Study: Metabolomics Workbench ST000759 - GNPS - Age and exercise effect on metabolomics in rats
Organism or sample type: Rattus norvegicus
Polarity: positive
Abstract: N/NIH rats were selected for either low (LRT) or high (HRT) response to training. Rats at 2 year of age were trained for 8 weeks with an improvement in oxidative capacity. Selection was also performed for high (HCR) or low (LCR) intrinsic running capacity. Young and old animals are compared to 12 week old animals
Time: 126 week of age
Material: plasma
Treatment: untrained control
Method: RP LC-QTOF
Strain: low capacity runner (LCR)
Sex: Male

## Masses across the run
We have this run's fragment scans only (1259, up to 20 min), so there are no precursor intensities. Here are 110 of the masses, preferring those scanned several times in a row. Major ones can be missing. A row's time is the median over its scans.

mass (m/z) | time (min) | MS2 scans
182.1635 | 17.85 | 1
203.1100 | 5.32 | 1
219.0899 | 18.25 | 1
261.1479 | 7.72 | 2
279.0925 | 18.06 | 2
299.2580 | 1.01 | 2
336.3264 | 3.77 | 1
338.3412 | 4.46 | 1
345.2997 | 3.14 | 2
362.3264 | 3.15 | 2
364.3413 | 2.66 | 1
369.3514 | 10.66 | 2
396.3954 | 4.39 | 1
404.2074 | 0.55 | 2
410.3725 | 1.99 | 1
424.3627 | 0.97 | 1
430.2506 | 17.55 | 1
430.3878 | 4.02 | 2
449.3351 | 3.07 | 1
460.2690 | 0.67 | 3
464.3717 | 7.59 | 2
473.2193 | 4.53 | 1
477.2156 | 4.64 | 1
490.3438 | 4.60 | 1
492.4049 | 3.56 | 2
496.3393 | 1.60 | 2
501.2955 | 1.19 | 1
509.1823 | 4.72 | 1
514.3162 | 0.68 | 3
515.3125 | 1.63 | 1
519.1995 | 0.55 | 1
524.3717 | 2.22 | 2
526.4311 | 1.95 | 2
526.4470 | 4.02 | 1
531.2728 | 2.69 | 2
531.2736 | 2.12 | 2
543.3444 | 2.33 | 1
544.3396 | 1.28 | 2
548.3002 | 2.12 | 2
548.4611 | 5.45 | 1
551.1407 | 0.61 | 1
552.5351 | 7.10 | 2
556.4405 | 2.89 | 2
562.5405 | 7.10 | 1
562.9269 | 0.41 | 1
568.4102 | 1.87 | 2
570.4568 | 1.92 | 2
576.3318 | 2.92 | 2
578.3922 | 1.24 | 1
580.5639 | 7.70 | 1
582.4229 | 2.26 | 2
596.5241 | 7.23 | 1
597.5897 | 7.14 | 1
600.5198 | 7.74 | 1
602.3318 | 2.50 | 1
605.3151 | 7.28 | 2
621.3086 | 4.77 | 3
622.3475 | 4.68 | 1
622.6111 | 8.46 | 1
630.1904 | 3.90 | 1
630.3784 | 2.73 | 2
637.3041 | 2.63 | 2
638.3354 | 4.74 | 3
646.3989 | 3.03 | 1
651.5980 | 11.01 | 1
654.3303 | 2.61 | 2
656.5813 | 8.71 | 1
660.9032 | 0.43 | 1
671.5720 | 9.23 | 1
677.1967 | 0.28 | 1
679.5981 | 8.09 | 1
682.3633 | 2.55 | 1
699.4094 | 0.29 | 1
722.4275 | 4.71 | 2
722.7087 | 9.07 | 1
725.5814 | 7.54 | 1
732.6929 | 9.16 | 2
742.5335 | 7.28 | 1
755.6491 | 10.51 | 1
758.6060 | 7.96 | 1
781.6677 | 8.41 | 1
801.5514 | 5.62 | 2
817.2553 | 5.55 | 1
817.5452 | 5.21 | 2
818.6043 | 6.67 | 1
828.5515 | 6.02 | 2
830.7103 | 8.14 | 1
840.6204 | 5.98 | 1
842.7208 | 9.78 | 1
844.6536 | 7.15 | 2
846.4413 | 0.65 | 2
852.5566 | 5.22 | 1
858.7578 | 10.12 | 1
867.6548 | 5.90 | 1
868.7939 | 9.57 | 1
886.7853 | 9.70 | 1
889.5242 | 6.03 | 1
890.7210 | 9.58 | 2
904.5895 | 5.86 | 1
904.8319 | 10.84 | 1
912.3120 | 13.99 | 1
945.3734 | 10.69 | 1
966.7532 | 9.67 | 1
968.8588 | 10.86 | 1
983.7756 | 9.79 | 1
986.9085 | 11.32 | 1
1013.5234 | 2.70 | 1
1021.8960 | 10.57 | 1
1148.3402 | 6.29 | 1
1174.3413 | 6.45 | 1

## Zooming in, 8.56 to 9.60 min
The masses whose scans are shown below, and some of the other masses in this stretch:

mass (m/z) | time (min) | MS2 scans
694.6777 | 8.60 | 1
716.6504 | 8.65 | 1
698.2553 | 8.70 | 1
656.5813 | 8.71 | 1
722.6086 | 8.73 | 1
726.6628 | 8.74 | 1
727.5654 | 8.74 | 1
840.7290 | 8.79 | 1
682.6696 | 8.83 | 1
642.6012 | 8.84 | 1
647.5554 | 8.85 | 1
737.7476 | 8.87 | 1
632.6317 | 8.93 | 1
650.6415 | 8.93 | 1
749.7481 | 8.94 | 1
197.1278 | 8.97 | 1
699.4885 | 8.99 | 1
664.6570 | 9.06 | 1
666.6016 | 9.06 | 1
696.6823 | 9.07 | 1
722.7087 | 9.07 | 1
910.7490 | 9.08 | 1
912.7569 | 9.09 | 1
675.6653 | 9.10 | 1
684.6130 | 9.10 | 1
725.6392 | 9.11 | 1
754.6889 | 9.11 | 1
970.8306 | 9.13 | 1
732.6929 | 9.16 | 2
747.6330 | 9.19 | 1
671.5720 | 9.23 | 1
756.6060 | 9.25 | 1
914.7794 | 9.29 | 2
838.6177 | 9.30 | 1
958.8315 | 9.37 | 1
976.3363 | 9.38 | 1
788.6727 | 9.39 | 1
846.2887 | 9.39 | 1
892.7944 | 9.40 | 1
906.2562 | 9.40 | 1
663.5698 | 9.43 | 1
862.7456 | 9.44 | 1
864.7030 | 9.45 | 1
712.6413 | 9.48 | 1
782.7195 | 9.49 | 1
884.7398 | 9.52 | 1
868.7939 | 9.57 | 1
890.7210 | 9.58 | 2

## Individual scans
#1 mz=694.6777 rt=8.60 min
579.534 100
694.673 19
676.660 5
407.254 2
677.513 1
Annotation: Reads as inorganic or metal-containing ion. Confidence 0.80.

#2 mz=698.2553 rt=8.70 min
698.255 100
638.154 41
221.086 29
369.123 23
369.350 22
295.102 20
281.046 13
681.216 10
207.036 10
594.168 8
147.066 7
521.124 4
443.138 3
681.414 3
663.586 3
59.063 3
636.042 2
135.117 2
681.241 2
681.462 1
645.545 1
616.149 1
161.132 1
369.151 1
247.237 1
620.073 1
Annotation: Reads as siloxane background ion. This scan alone may not settle the call. Confidence 0.93.

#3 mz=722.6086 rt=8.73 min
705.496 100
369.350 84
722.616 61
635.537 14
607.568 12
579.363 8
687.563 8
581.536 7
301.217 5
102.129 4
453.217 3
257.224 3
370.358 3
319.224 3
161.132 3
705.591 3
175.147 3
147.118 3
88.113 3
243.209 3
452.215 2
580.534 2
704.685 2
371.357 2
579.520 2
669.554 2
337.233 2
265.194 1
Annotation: Fragments: 635.537 C43H71O3+, 369.350 C27H45+. Composition C47H80NO4+; not identified further. Confidence 0.98. Likely class: Steroids and steroid derivatives.

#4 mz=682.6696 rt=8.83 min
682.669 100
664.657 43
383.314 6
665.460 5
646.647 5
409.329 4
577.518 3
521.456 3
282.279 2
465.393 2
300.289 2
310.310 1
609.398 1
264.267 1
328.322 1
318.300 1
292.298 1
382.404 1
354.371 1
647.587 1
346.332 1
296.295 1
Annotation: Precursor loses H2O to 664.657, 2 H2O to 646.647. Fragments: 664.657 C43H86NO3+, 646.647 C43H84NO2+, 300.289 C18H38NO2+, 282.279 C18H36NO+. Tentatively the lipid Cer 43:0;O3 (C43H87NO4, [M+H]+). Confidence 0.54.

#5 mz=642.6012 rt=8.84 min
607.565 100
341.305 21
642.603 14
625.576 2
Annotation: Precursor loses H2O + NH3 to 607.565. Fragment formulas: 607.565 C39H75O4+, 341.305 C21H41O3+. Ion formula probably C39H80NO5+.

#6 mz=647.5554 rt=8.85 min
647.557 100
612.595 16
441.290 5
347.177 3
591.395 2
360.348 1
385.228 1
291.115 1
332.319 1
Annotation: Composition C39H76NaO5+; not identified further. This ion alone may not settle the call.

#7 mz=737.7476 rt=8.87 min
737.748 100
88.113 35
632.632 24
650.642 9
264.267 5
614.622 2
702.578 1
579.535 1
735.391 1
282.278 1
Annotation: Low-mass fragments fit 88.113 C5H14N+. Formula candidates: C47H97N2O3+, score 0.41. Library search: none.

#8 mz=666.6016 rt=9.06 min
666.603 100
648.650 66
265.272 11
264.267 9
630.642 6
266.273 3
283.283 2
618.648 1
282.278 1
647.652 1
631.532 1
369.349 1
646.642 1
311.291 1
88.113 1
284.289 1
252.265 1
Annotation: Composition C41H80NO5+; not identified further. This ion alone may not settle the call.

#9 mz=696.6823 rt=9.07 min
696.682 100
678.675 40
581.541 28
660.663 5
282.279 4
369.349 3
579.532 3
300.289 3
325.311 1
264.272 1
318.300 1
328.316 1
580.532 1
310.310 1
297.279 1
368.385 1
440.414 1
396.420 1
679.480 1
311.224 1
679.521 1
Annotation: Precursor loses H2O to 678.675, 2 H2O to 660.663. Fragment formulas: 678.675 C44H88NO3+, 660.663 C44H86NO2+, 300.289 C18H38NO2+, 282.279 C18H36NO+. Tentatively the lipid Cer 44:0;O3 (C44H89NO4, [M+H]+). Confidence 0.64.

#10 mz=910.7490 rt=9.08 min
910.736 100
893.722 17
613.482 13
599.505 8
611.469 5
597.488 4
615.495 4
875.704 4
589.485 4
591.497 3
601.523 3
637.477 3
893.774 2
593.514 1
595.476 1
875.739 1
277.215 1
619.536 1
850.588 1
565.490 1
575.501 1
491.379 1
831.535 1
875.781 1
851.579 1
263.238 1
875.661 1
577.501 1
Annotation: Precursor loses NH3 to 893.722. Assigned product ions: 893.722 C57H97O7+, 615.495 C39H67O5+, 613.482 C39H65O5+, 611.469 C39H63O5+, 599.505 C39H67O4+, 597.488 C39H65O4+. C57H100NO7+; most likely C57H96O7 as [M+NH4]+. No structure assigned. Confidence 0.90.

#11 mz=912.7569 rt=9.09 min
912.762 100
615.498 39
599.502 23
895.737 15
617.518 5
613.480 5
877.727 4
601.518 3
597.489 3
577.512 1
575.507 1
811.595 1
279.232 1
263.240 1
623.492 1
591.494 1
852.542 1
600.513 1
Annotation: Assigned ions: 895.737 C57H99O7+, 615.498 C39H67O5+, 599.502 C39H67O4+. Ion formula probably C57H102NO7+.

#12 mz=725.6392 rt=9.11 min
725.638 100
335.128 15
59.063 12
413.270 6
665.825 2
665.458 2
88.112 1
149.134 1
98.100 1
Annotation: Composition C43H85N2O6+; not identified further. This ion alone may not settle the call.

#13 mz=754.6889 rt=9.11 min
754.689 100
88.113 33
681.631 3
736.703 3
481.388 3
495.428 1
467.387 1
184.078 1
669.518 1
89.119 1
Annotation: Ion formula probably C46H92NO6+. Confidence 0.76. Likely class: Glycerolipids. This scan alone may not settle the call.

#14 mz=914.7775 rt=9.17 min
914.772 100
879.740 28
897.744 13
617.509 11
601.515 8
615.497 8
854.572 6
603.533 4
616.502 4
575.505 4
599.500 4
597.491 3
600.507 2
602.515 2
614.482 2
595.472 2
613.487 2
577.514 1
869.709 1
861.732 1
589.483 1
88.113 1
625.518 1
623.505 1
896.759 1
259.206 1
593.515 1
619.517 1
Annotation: Precursor loses H2O + NH3 to 879.740. No formula scored well. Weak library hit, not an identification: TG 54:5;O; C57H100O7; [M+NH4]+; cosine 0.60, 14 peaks.

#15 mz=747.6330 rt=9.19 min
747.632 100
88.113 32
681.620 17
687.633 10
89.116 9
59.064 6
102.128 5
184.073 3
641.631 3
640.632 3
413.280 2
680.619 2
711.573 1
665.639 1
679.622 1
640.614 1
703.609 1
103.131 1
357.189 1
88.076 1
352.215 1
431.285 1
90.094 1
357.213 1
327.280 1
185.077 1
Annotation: Low-mass fragments fit 102.128 C6H16N+, 88.113 C5H14N+. No formula scored well. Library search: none.

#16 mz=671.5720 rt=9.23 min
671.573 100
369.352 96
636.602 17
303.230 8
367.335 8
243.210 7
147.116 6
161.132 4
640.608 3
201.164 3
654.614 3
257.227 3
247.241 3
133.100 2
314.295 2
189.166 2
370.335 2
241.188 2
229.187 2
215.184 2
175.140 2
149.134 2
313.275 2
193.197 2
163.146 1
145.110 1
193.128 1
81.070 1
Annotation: Assigned ions: 369.352 C27H45+, 367.335 C27H43+, 243.210 C18H27+. Probably CE 20:5, C47H74O2, as [M+H]+. Confidence 0.71.

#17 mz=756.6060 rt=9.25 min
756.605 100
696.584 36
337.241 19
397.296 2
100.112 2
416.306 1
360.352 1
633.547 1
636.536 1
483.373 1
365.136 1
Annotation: Precursor loses C2H4O2 to 696.584. Low-mass fragments fit 100.112 C6H14N+. No formula scored well. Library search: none.

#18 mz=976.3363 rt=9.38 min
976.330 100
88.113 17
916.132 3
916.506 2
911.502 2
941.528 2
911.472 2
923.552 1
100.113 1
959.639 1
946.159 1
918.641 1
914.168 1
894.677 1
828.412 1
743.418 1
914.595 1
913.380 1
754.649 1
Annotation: Low-mass fragments fit 100.113 C6H14N+, 88.113 C5H14N+. No formula scored well. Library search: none.

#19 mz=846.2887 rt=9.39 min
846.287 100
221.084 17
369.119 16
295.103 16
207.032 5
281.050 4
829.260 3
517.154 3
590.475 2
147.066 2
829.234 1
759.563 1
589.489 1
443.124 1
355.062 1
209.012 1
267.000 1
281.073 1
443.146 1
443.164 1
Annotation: Reads as siloxane background ion. Confidence 0.95.

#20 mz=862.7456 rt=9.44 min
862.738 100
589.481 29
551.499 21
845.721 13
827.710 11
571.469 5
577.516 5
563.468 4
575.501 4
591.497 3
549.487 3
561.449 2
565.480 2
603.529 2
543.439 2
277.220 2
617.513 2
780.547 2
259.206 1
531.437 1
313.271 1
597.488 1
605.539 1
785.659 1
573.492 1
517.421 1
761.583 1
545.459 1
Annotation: Precursor loses NH3 to 845.721, H2O + NH3 to 827.710. No formula scored well. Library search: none.

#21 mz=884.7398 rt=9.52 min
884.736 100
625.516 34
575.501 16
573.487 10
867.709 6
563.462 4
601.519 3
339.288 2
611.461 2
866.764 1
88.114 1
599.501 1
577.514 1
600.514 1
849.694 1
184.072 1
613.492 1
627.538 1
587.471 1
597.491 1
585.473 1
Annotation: Peaks explained: 867.709 C55H95O7+, 625.516 C41H69O4+, 575.501 C37H67O4+, 573.487 C37H65O4+. Ion formula probably C55H98NO7+.

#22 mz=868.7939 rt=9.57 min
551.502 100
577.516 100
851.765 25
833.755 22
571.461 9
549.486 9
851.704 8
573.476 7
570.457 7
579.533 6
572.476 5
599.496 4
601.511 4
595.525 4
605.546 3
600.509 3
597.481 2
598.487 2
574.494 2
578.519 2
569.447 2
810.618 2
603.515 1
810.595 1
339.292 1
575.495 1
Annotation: Precursor loses H2O + NH3 to 833.755. C53H106NO7+; most likely C53H102O7 as [M+NH4]+. No structure assigned.

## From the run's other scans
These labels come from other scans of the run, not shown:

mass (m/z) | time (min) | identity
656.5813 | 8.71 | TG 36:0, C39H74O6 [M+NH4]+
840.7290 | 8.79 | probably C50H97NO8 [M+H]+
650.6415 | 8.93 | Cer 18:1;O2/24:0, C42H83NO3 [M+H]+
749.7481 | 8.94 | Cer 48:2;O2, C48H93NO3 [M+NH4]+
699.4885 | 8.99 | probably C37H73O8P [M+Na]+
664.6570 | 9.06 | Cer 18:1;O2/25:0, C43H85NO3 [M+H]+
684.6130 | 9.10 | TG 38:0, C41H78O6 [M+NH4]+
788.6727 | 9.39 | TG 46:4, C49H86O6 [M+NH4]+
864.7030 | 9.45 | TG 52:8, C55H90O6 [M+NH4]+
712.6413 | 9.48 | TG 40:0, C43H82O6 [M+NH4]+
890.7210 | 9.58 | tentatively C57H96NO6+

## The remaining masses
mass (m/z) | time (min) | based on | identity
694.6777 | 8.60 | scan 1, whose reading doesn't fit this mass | unknown
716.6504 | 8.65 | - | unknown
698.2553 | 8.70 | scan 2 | probably a siloxane background ion
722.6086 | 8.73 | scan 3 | C47H80NO4+
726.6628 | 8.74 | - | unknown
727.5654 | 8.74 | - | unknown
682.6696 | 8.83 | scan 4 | tentatively Cer 43:0;O3, C43H87NO4 [M+H]+
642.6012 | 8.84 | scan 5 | tentatively C39H80NO5+
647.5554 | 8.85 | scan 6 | probably C39H76NaO5+
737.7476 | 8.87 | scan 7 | unknown
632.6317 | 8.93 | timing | probably [M+H-H2O]+ of the molecule that gives 650.6415 (Cer 18:1;O2/24:0)
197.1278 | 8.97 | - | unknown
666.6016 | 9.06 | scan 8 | probably C41H80NO5+
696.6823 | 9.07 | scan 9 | tentatively Cer 44:0;O3, C44H89NO4 [M+H]+
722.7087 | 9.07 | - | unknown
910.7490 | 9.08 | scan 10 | probably C57H96O7 [M+NH4]+
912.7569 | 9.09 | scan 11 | tentatively C57H102NO7+
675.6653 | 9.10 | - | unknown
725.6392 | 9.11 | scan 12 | probably C43H85N2O6+
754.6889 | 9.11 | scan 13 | tentatively C46H92NO6+
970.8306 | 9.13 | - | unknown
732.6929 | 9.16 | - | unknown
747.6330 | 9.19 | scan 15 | unknown
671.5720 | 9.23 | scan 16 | likely CE 20:5, C47H74O2 [M+H]+
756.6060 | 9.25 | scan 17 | unknown
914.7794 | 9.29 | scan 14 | unknown
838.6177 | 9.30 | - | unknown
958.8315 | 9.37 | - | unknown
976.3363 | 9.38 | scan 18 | unknown
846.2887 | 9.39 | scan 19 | probably a siloxane background ion
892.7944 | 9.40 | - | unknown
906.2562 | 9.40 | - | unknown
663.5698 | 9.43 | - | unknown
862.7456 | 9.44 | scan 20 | unknown
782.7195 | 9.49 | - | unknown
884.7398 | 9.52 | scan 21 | tentatively C55H98NO7+
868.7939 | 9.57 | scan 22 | probably C53H102O7 [M+NH4]+

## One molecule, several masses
- At 8.93 min, 2 masses probably come from one molecule, Cer 18:1;O2/24:0 (C42H83NO3): 650.6415 [M+H]+ and 632.6317 [M+H-H2O]+.